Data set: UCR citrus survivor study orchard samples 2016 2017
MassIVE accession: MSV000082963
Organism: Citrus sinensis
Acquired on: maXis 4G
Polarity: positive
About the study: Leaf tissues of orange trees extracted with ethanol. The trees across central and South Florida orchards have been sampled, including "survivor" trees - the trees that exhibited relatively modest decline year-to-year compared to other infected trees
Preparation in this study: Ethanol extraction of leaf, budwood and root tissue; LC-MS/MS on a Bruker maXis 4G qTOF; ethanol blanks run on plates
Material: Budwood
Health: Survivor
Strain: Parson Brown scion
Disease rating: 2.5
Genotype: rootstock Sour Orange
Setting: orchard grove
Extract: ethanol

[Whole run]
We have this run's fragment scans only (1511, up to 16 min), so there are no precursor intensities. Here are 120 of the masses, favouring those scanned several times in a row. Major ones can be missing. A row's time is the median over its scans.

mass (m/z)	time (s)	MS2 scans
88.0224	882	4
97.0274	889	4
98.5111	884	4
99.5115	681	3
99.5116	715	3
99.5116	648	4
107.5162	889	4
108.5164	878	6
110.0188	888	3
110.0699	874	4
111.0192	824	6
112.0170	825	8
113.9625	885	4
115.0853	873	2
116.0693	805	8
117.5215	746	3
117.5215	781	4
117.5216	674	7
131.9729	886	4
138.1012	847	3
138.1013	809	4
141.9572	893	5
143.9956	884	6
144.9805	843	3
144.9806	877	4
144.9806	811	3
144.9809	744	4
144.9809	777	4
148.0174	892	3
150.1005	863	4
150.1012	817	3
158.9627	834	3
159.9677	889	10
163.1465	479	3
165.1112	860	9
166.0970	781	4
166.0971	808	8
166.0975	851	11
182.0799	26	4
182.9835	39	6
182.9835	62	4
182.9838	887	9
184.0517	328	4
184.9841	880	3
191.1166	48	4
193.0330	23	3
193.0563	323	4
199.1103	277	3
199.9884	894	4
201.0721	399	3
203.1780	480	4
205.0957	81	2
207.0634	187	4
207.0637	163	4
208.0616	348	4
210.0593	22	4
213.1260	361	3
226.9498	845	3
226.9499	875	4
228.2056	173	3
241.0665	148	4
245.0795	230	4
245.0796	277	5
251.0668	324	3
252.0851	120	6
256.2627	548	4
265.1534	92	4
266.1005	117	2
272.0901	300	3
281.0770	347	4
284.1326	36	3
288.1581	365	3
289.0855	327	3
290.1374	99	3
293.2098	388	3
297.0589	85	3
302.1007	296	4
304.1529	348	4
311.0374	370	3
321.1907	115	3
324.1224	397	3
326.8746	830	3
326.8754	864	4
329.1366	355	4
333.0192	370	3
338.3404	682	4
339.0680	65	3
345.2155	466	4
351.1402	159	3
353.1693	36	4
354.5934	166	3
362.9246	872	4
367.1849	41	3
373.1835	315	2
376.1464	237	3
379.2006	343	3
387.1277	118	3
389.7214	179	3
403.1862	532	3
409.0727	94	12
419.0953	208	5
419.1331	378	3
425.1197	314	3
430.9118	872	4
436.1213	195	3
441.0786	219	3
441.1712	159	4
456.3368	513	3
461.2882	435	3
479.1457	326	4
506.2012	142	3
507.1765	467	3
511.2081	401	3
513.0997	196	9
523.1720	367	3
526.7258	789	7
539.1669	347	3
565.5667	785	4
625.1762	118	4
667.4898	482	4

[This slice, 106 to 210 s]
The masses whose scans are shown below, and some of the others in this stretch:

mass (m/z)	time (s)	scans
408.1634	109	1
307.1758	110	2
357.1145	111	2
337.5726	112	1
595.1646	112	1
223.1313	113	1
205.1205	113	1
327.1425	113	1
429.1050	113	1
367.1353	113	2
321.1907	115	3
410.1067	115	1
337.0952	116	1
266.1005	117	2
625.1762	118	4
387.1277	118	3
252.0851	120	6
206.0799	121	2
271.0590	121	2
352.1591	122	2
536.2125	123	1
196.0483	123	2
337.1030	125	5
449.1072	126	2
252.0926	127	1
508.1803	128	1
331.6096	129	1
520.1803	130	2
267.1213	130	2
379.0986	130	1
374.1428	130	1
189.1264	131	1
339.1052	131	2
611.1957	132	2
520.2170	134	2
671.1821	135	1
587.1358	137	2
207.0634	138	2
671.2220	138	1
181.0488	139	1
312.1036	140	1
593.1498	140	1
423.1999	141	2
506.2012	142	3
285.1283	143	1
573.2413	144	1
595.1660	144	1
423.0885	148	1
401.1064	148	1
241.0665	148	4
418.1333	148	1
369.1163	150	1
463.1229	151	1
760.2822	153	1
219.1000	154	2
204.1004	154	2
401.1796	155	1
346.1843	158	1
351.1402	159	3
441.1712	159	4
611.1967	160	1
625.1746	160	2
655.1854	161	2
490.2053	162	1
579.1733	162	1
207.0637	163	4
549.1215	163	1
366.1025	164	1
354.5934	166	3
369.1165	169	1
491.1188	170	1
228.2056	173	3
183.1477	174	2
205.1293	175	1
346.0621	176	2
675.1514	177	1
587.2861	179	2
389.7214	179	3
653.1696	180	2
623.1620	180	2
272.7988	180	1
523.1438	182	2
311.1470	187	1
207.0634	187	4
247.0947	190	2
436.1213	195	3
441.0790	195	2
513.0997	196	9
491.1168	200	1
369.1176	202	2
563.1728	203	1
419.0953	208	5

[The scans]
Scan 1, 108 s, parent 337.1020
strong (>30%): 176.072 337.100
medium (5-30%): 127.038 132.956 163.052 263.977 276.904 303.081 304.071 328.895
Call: Tentative composition C18H18NaO5+. A better scan would help confirm this.

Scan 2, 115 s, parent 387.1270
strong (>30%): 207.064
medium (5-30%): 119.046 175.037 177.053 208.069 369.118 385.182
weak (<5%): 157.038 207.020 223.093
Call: Ion C17H23O10+, likely [M+H]+ of C17H22O10; structure open. A better scan would help confirm this. Estimated probability 0.78.
Peak formulas, by exact mass: 175.037: C10H7O3+; 177.053: C10H9O3+; 207.064: C11H11O4+; 223.093: C12H15O4+; 369.118: C17H21O9+ (loss of H2O)

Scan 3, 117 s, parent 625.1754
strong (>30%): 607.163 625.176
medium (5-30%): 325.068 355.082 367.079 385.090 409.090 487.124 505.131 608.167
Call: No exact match. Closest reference: 5,7-dihydroxy-3-(4-hydroxyphenyl)-6,8-bis[3,4,5-trihydroxy-6-(hydroxymethyl)oxan-2-yl]chromen-4-one, O=c1c(-c2ccc(O)cc2)coc2c(C3OC(CO)C(O)C(O)C3O)c(O)c(C3OC(CO)C(O)C(O)C3O)c(O)c12 ([M+H]+ 595.1657), shifted by +30.0106 (+CH2O). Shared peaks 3, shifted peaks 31. Formula C28H32O16, [M+H]+. The formula is firmer than the structure.
Peak formulas, by exact mass: 325.068: C18H13O6+; 355.082: C12H19O12+; 367.079: C20H15O7+; 385.090: C20H17O8+; 505.131: C24H25O12+; 607.163: C28H31O15+ (loss of H2O); 625.176: C28H33O16+ (precursor)

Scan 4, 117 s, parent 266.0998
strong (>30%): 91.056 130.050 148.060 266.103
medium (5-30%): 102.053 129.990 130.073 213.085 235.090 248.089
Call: Ion C13H16NO5+, likely [M+H]+ of C13H15NO5; structure open. A better scan would help confirm this. Estimated probability 0.83.
Ranked candidates for C13H15NO5 [M+H]+: 20% N-Phenylacetylglutamic acid, O=C(O)CCC(NC(=O)Cc1ccccc1)C(=O)O; 80% other
Peak formulas, by exact mass: 102.053: C4H8NO2+; 130.050: C5H8NO3+; 148.060: C5H10NO4+; 248.089: C13H14NO4+ (loss of H2O); 266.103: C13H16NO5+ (precursor)

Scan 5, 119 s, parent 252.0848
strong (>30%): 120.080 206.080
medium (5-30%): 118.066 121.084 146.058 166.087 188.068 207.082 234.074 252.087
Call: Likely n-carboxyacetyl-d-phenylalanine, O=C(O)CC(=O)NC(Cc1ccccc1)C(=O)O (C12H13NO5, [M+H]+). Estimated probability 0.74.
Ranked candidates for C12H13NO5 [M+H]+: 74% n-carboxyacetyl-d-phenylalanine, O=C(O)CC(=O)NC(Cc1ccccc1)C(=O)O; 26% other
Peak formulas, by exact mass: 120.080: C8H10N+ phenylalanine immonium; 146.058: C9H8NO+; 188.068: C11H10NO2+ (loss of CH2O2 + H2O); 206.080: C11H12NO3+ (loss of CH2O2); 234.074: C12H12NO4+ (loss of H2O); 252.087: C12H14NO5+ (precursor)

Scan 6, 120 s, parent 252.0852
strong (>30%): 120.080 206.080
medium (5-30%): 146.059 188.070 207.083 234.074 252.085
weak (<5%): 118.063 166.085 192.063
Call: Composition C12H14NO5+; not identified further. Estimated probability 1.00. Likely class: Carboxylic acids and derivatives.
Peak formulas, by exact mass: 120.080: C8H10N+; 146.059: C9H8NO+; 188.070: C11H10NO2+ (loss of CH2O2 + H2O); 206.080: C11H12NO3+ (loss of CH2O2); 234.074: C12H12NO4+ (loss of H2O); 252.085: C12H14NO5+ (precursor)

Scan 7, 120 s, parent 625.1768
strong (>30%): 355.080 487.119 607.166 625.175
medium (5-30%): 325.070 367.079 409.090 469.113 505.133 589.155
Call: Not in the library, but it fragments like 5,7-dihydroxy-3-(4-hydroxyphenyl)-6,8-bis[3,4,5-trihydroxy-6-(hydroxymethyl)oxan-2-yl]chromen-4-one (O=c1c(-c2ccc(O)cc2)coc2c(C3OC(CO)C(O)C(O)C3O)c(O)c(C3OC(CO)C(O)C(O)C3O)c(O)c12) offset by +30.0106 = +CH2O. (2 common, 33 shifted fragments) Likely C28H32O16, observed as [M+H]+. The formula is firmer than the structure.
Peak formulas, by exact mass: 325.070: C18H13O6+; 355.080: C19H15O7+; 367.079: C20H15O7+; 469.113: C17H25O15+; 487.119: C24H23O11+; 505.133: C24H25O12+; 589.155: C28H29O14+ (loss of 2 H2O); 607.166: C28H31O15+ (loss of H2O); 625.175: C28H33O16+ (precursor)

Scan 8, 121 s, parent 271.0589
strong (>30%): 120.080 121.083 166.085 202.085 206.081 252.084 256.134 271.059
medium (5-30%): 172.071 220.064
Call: Small ions: 120.080 C8H10N+.

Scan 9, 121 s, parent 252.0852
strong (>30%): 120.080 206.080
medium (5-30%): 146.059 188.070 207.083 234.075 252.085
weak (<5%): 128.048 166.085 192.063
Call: Composition C12H14NO5+; not identified further. Estimated probability 1.00. Likely class: Carboxylic acids and derivatives.
Peak formulas, by exact mass: 120.080: C8H10N+; 146.059: C9H8NO+; 188.070: C11H10NO2+ (loss of CH2O2 + H2O); 206.080: C11H12NO3+ (loss of CH2O2); 234.075: C12H12NO4+ (loss of H2O); 252.085: C12H14NO5+ (precursor)

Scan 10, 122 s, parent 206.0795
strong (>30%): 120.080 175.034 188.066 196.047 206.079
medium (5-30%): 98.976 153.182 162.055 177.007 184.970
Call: Tentative composition C11H12NO3+. A better scan would help confirm this. Some main peaks are unassigned, so the spectrum may be mixed.

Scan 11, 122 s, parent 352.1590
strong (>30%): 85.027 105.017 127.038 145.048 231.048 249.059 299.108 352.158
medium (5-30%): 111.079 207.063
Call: Ion C14H26NO9+, likely [M+NH4]+ of C14H22O9; structure open. Estimated probability 0.94.
Ranked candidates for C14H22O9 [M+NH4]+: 8% CC(C)=CCOC1OC(COC(=O)CC(=O)O)C(O)C(O)C1O (in silico); 3% C=CC(C)(C)OC1OC(COC(=O)CC(=O)O)C(O)C(O)C1O (in silico); 89% other
Peak formulas, by exact mass: 85.027: C4H5O2+; 105.017: C3H5O4+; 111.079: C7H11O+; 127.038: C6H7O3+; 145.048: C6H9O4+; 207.063: C11H11O4+; 249.059: C9H13O8+; 299.108: C14H19O7+ (loss of 2 H2O + NH3); 352.158: C14H26NO9+ (precursor)

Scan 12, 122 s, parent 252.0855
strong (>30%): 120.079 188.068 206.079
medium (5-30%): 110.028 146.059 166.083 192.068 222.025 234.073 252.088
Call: Composition C12H14NO5+; not identified further. Estimated probability 1.00.
Peak formulas, by exact mass: 120.079: C8H10N+; 146.059: C9H8NO+; 188.068: C11H10NO2+ (loss of CH2O2 + H2O); 206.079: C11H12NO3+ (loss of CH2O2); 234.073: C12H12NO4+ (loss of H2O); 252.088: C12H14NO5+ (precursor)

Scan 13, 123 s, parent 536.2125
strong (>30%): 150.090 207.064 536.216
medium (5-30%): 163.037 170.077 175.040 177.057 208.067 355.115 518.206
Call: Ion C26H34NO11+, likely [M+H]+ of C26H33NO11; structure open. Estimated probability 0.89.
Ranked candidates for C26H33NO11 [M+H]+: 14% CNCC(O)c1ccc(OC2OC(COC(=O)C=Cc3cc(OC)c(O)c(OC)c3)C(O)C(O)C2O)cc1 (in silico); 86% other
Peak formulas, by exact mass: 150.090: C9H12NO+; 163.037: C9H7O3+; 207.064: C11H11O4+; 355.115: C20H19O6+

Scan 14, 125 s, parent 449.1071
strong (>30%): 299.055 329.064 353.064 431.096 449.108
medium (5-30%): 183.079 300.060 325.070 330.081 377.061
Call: Composition C21H21O11+; not identified further. Estimated probability 1.00.
Peak formulas, by exact mass: 183.079: C13H11O+; 299.055: C16H11O6+; 325.070: C18H13O6+; 329.064: C17H13O7+; 353.064: C19H13O7+; 377.061: C21H13O7+; 431.096: C21H19O10+ (loss of H2O); 449.108: C21H21O11+ (precursor)

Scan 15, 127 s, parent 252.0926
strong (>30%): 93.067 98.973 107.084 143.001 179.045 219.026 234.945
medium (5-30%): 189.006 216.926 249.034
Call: No confident match or formula.

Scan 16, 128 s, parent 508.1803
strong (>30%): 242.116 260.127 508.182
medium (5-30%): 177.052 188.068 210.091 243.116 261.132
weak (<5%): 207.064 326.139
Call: Ion C24H30NO11+, likely [M+H]+ of C24H29NO11; structure open. Estimated probability 0.90.
Peak formulas, by exact mass: 177.052: C10H9O3+; 188.068: C11H10NO2+; 207.064: C11H11O4+; 210.091: C14H12NO+; 242.116: C15H16NO2+; 243.116: C19H15+; 260.127: C15H18NO3+; 326.139: C19H20NO4+; 508.182: C24H30NO11+ (precursor)

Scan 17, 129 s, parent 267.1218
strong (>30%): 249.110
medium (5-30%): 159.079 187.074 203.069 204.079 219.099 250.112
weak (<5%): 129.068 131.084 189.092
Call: Ion C14H19O5+, likely [M+H]+ of C14H18O5; structure open. Estimated probability 0.91.
Peak formulas, by exact mass: 129.068: C10H9+; 131.084: C10H11+; 159.079: C11H11O+; 187.074: C12H11O2+; 203.069: C12H11O3+; 219.099: C13H15O3+ (loss of CH4O2); 249.110: C14H17O4+ (loss of H2O)

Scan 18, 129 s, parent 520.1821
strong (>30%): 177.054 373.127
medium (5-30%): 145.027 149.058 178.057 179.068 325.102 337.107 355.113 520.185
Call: Composition C25H30NO11+; not identified further. Estimated probability 0.97. Likely class: Carboxylic acids and derivatives.
Peak formulas, by exact mass: 145.027: C9H5O2+; 149.058: C9H9O2+; 177.054: C10H9O3+; 179.068: C10H11O3+; 325.102: C19H17O5+; 337.107: C20H17O5+; 355.113: C20H19O6+; 373.127: C20H21O7+

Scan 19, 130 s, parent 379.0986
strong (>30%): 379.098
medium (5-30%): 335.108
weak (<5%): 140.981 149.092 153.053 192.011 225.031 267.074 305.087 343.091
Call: Ion C16H20NaO9+, likely [M+Na]+ of C16H20O9; structure open. Another ion of the same compound would help confirm this. Estimated probability 0.88.
Peak formulas, by exact mass: 149.092: C8H14NaO+; 153.053: C8H9O3+; 335.108: C15H20NaO7+ (loss of CO2); 379.098: C16H20NaO9+ (precursor)

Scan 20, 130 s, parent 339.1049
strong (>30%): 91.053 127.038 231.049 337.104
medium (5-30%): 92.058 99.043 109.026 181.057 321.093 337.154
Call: Composition C16H19O8+; not identified further. Estimated probability 0.95.
Peak formulas, by exact mass: 91.053: C7H7+; 99.043: C5H7O2+; 109.026: C6H5O2+; 127.038: C6H7O3+; 231.049: C9H11O7+; 321.093: C16H17O7+ (loss of H2O)

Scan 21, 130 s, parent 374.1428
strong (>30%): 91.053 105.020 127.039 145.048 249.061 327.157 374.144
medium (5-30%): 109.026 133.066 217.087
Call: Comes out with scan 19, and together they fit one molecule, C16H20O9, as [M+Na]+ there and [M+NH4]+ here. So this ion is probably C16H24NO9+.
Peak formulas, by exact mass: 91.053: C7H7+; 127.039: C6H7O3+; 145.048: C6H9O4+; 249.061: C9H13O8+; 374.144: C16H24NO9+ (precursor)

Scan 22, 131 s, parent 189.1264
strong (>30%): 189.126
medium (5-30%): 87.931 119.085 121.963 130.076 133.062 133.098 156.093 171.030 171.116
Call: Composition C13H17O+; not identified further. A better scan would help confirm this.

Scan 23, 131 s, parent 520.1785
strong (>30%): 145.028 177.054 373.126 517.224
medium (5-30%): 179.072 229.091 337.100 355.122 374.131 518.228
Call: Ion C25H30NO11+, likely [M+H]+ of C25H29NO11; structure open. Estimated probability 0.90. Likely class: Carboxylic acids and derivatives. A better scan would help confirm this.
Ranked candidates for C25H29NO11 [M+H]+: 19% COc1cc(C(O)C(CO)Oc2ccc(C=CC(=O)NC(CCC(=O)O)C(=O)O)cc2OC)ccc1O (in silico); 81% other
Peak formulas, by exact mass: 145.028: C9H5O2+; 177.054: C10H9O3+; 229.091: C7H17O8+; 355.122: C13H23O11+; 373.126: C20H21O7+

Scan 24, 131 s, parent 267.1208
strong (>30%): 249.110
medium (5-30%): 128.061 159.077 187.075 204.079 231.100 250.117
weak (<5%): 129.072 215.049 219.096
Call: Ion C14H19O5+, likely [M+H]+ of C14H18O5; structure open. Estimated probability 0.92.
Peak formulas, by exact mass: 187.075: C12H11O2+; 231.100: C14H15O3+ (loss of 2 H2O); 249.110: C14H17O4+ (loss of H2O)

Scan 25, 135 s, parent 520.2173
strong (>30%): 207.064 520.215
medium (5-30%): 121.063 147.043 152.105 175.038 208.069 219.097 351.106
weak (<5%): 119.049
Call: Composition C26H34NO10+; not identified further. Estimated probability 0.99.
Peak formulas, by exact mass: 119.049: C8H7O+; 121.063: C8H9O+; 147.043: C9H7O2+; 152.105: C9H14NO+; 175.038: C10H7O3+; 207.064: C11H11O4+; 351.106: C17H19O8+; 520.215: C26H34NO10+ (precursor)

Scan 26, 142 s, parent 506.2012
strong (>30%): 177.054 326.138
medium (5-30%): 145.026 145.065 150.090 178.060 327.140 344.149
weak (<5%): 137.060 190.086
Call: Ion C25H32NO10+, likely [M+H]+ of C25H31NO10; structure open. Estimated probability 0.98.
Peak formulas, by exact mass: 145.026: C9H5O2+; 150.090: C9H12NO+; 177.054: C10H9O3+; 326.138: C19H20NO4+; 344.149: C19H22NO5+

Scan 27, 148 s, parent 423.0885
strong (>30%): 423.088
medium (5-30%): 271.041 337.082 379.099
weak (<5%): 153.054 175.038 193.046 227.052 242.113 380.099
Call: Ion C17H20NaO11+, likely [M+Na]+ of C17H20O11; structure open. Estimated probability 0.93.
Peak formulas, by exact mass: 153.054: C8H9O3+; 175.038: C10H7O3+; 193.046: C8H10NaO4+; 379.099: C16H20NaO9+ (loss of CO2); 423.088: C17H20NaO11+ (precursor)

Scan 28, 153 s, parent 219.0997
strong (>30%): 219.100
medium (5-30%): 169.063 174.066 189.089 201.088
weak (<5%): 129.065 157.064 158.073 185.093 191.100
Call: Tentative composition C13H15O3+. Estimated probability 0.59.
Peak formulas, by exact mass: 157.064: C11H9O+ (loss of C2H6O2); 169.063: C12H9O+; 189.089: C12H13O2+ (loss of CH2O); 201.088: C13H13O2+ (loss of H2O); 219.100: C13H15O3+ (precursor)

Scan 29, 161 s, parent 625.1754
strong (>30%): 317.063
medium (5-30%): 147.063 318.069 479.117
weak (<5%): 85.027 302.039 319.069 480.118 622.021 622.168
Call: [M+H]+, C28H32O16, COc1cc(-c2oc3cc(O)cc(O)c3c(=O)c2OC2OC(COC3OC(C)C(O)C(O)C3O)C(O)C(O)C2O)ccc1O, isorhamnetin-3-O-rutinoside [level 2] Could also be Isorhamnetin 3-O-neohesperidoside (COc1cc(-c2oc3cc(O)cc(O)c3c(=O)c2OC2OC(CO)C(O)C(O)C2OC2OC(C)C(O)C(O)C2O)ccc1O).
Peak formulas, by exact mass: 85.027: C4H5O2+; 147.063: C6H11O4+; 317.063: C16H13O7+; 479.117: C22H23O12+

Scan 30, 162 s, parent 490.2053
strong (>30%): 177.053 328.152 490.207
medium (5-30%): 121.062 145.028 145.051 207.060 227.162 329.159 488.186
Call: Ion C25H32NO9+, likely [M+H]+ of C25H31NO9; structure open. Estimated probability 0.92.
Peak formulas, by exact mass: 145.028: C9H5O2+; 177.053: C10H9O3+; 227.162: C13H23O3+; 328.152: C19H22NO4+; 490.207: C25H32NO9+ (precursor)

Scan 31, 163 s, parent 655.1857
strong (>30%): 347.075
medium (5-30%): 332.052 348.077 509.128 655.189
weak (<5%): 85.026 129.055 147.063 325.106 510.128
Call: Composition C29H35O17+; not identified further. Estimated probability 1.00.
Peak formulas, by exact mass: 85.026: C4H5O2+; 347.075: C17H15O8+; 509.128: C23H25O13+; 655.189: C29H35O17+ (precursor)

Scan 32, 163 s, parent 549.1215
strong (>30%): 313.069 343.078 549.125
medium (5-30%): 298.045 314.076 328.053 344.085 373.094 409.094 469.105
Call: Ion C25H25O14+, likely [M+H]+ of C25H24O14; structure open. Estimated probability 0.94.
Peak formulas, by exact mass: 313.069: C17H13O6+; 343.078: C18H15O7+; 469.105: C24H21O10+ (loss of CH4O4); 549.125: C25H25O14+ (precursor)

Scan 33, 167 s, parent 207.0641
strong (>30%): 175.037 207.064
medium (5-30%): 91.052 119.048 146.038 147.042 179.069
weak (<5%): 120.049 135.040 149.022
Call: Composition C11H11O4+; not identified further. Estimated probability 1.00.
Peak formulas, by exact mass: 91.052: C7H7+; 119.048: C8H7O+ (loss of C3H4O3); 147.042: C9H7O2+ (loss of C2H4O2); 149.022: C8H5O3+ (loss of C3H6O); 175.037: C10H7O3+ (loss of CH4O); 179.069: C10H11O3+ (loss of CO); 207.064: C11H11O4+ (precursor)

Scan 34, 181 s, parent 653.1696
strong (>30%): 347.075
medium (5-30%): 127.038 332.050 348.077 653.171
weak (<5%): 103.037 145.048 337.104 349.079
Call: Composition C29H33O17+; not identified further. Estimated probability 1.00.
Peak formulas, by exact mass: 127.038: C6H7O3+; 145.048: C6H9O4+; 347.075: C17H15O8+; 653.171: C29H33O17+ (precursor)

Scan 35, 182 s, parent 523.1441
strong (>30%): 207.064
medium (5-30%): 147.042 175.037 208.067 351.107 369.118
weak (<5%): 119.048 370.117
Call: Ion C24H27O13+, likely [M+H]+ of C24H26O13; structure open. Estimated probability 0.99.
Peak formulas, by exact mass: 147.042: C9H7O2+; 175.037: C10H7O3+; 207.064: C11H11O4+; 351.107: C17H19O8+; 369.118: C17H21O9+

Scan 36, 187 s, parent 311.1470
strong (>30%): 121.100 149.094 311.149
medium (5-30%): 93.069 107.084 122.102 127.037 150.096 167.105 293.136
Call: Composition C16H23O6+; not identified further. Estimated probability 1.00.
Peak formulas, by exact mass: 93.069: C7H9+; 107.084: C8H11+; 121.100: C9H13+; 127.037: C6H7O3+; 149.094: C10H13O+; 167.105: C10H15O2+; 293.136: C16H21O5+ (loss of H2O); 311.149: C16H23O6+ (precursor)

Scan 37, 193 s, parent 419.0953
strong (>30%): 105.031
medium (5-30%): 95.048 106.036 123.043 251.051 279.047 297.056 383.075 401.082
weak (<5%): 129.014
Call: Composition C20H19O10+; not identified further. Estimated probability 0.99.
Peak formulas, by exact mass: 95.048: C6H7O+; 105.031: C7H5O+; 123.043: C7H7O2+; 251.051: C12H11O6+; 279.047: C13H11O7+; 297.056: C13H13O8+; 383.075: C20H15O8+ (loss of 2 H2O); 401.082: C20H17O9+ (loss of H2O)

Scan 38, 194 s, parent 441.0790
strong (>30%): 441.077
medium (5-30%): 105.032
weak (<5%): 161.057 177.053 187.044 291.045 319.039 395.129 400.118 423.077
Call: Ion C20H18NaO10+, likely [M+Na]+ of C20H18O10; structure open. Another ion of the same compound would help confirm this. Estimated probability 0.92.
Peak formulas, by exact mass: 177.053: C10H9O3+; 187.044: C4H11O8+; 291.045: C12H12NaO7+; 319.039: C13H12NaO8+; 441.077: C20H18NaO10+ (precursor)

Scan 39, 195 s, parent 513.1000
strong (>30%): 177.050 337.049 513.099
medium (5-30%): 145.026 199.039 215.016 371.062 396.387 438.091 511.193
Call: Composition C23H22NaO12+; not identified further. Estimated probability 0.91.
Peak formulas, by exact mass: 145.026: C7H6NaO2+; 177.050: C8H10NaO3+; 199.039: C12H7O3+; 513.099: C23H22NaO12+ (precursor)

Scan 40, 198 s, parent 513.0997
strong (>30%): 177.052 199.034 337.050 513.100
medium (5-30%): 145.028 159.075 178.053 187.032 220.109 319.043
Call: Composition C23H22NaO12+; not identified further. Estimated probability 0.90.
Peak formulas, by exact mass: 145.028: C9H5O2+; 177.052: C8H10NaO3+; 199.034: C10H8NaO3+; 513.100: C23H22NaO12+ (precursor)

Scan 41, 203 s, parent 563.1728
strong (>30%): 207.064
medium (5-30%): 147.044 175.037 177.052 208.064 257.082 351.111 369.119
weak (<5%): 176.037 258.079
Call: Ion C27H31O13+, likely [M+H]+ of C27H30O13; structure open. Estimated probability 0.94.
Peak formulas, by exact mass: 147.044: C9H7O2+; 175.037: C10H7O3+; 177.052: C10H9O3+; 207.064: C11H11O4+

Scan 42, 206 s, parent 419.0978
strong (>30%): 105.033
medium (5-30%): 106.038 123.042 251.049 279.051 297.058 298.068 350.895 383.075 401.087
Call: Composition C20H19O10+; not identified further. Estimated probability 0.99.
Peak formulas, by exact mass: 105.033: C7H5O+; 123.042: C7H7O2+; 297.058: C13H13O8+; 383.075: C20H15O8+ (loss of 2 H2O); 401.087: C20H17O9+ (loss of H2O)

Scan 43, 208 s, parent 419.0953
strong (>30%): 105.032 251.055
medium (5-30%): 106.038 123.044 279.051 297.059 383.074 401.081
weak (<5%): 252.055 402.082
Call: Composition C20H19O10+; not identified further. Estimated probability 0.99. Likely class: Organooxygen compounds.
Peak formulas, by exact mass: 105.032: C7H5O+; 123.044: C7H7O2+; 251.055: C12H11O6+; 297.059: C13H13O8+; 383.074: C20H15O8+ (loss of 2 H2O); 401.081: C20H17O9+ (loss of H2O)

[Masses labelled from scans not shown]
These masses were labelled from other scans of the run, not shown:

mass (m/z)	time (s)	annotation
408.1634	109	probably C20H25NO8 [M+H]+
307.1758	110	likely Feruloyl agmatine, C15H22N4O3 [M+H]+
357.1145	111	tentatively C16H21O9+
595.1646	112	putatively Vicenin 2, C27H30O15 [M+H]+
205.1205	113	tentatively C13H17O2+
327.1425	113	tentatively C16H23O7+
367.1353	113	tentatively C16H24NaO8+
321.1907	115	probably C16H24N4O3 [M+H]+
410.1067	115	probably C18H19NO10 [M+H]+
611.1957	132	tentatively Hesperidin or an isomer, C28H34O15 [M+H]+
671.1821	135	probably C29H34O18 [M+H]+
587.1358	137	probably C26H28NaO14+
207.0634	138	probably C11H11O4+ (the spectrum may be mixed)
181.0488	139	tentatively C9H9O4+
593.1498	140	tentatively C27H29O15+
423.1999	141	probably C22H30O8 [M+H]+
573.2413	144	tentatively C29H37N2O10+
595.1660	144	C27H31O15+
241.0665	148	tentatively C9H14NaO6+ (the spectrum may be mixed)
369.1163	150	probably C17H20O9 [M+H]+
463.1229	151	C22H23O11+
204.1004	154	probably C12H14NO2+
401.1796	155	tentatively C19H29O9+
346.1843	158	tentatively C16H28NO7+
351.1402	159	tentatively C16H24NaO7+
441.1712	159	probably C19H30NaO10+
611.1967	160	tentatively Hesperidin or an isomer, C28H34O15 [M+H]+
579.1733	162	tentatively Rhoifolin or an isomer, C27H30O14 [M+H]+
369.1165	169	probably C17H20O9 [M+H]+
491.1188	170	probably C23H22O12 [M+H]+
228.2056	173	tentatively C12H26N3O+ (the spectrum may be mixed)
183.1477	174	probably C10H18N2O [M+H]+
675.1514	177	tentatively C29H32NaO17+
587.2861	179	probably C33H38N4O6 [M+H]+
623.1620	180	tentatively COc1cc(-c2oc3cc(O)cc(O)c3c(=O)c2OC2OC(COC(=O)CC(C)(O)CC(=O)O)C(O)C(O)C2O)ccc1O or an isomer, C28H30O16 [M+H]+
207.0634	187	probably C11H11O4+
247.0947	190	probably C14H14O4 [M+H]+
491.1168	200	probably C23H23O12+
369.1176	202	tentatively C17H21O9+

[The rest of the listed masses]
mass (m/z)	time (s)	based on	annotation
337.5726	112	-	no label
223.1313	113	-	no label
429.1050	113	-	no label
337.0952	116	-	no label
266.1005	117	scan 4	probably C13H15NO5 [M+H]+
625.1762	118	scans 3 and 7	probably C28H32O16 [M+H]+
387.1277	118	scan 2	probably C17H22O10 [M+H]+
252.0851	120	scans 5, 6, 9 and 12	likely n-carboxyacetyl-d-phenylalanine, C12H13NO5 [M+H]+
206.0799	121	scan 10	tentatively C11H12NO3+ (the spectrum may be mixed)
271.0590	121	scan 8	no label
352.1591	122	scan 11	probably C14H22O9 [M+NH4]+
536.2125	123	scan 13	probably C26H33NO11 [M+H]+
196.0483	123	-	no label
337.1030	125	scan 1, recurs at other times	tentatively C18H18NaO5+ (perhaps background, or a peak's tail)
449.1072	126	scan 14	C21H21O11+
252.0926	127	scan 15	no label
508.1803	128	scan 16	probably C24H29NO11 [M+H]+
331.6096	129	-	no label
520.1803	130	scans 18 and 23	probably C25H29NO11 [M+H]+
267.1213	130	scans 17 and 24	probably C14H18O5 [M+H]+
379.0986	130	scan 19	probably C16H20O9 [M+Na]+
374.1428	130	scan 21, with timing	probably [M+NH4]+ of the molecule that gives 379.0986 (C16H20O9)
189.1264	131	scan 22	probably C13H17O+
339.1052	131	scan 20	C16H19O8+
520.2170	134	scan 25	C26H34NO10+
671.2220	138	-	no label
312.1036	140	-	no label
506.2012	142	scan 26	probably C25H31NO10 [M+H]+
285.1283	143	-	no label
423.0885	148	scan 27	probably C17H20O11 [M+Na]+
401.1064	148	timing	probably [M+H]+ of the molecule that gives 423.0885 (C17H20O11)
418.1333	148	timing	probably [M+NH4]+ of the molecule that gives 423.0885 (C17H20O11)
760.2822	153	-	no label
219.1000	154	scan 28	tentatively C13H15O3+
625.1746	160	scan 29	putatively isorhamnetin-3-O-rutinoside or an isomer, C28H32O16 [M+H]+
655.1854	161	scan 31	C29H35O17+
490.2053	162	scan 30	probably C25H31NO9 [M+H]+
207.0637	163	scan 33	C11H11O4+
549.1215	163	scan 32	probably C25H24O14 [M+H]+
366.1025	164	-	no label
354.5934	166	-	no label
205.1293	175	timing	probably [M+Na]+ of the molecule that gives 183.1477 (C10H18N2O)
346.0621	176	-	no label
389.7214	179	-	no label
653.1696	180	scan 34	C29H33O17+
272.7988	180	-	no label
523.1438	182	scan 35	probably C24H26O13 [M+H]+
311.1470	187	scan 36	C16H23O6+
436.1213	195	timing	probably [M+NH4]+ of the molecule that gives 441.0790 (C20H18O10)
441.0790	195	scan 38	probably C20H18O10 [M+Na]+
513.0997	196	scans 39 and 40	C23H22NaO12+
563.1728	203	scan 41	probably C27H30O13 [M+H]+
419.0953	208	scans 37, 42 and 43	C20H19O10+

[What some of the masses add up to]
- At 130 s, 2 masses probably come from one molecule, C16H20O9: 379.0986 [M+Na]+ and 374.1428 [M+NH4]+.
- At 148 s, 3 masses probably come from one molecule, C17H20O11: 423.0885 [M+Na]+, 401.1064 [M+H]+ and 418.1333 [M+NH4]+.
- At 174 s, 2 masses probably come from one molecule, C10H18N2O: 183.1477 [M+H]+ and 205.1293 [M+Na]+.
- At 195 s, 2 masses probably come from one molecule, C20H18O10: 441.0790 [M+Na]+ and 436.1213 [M+NH4]+.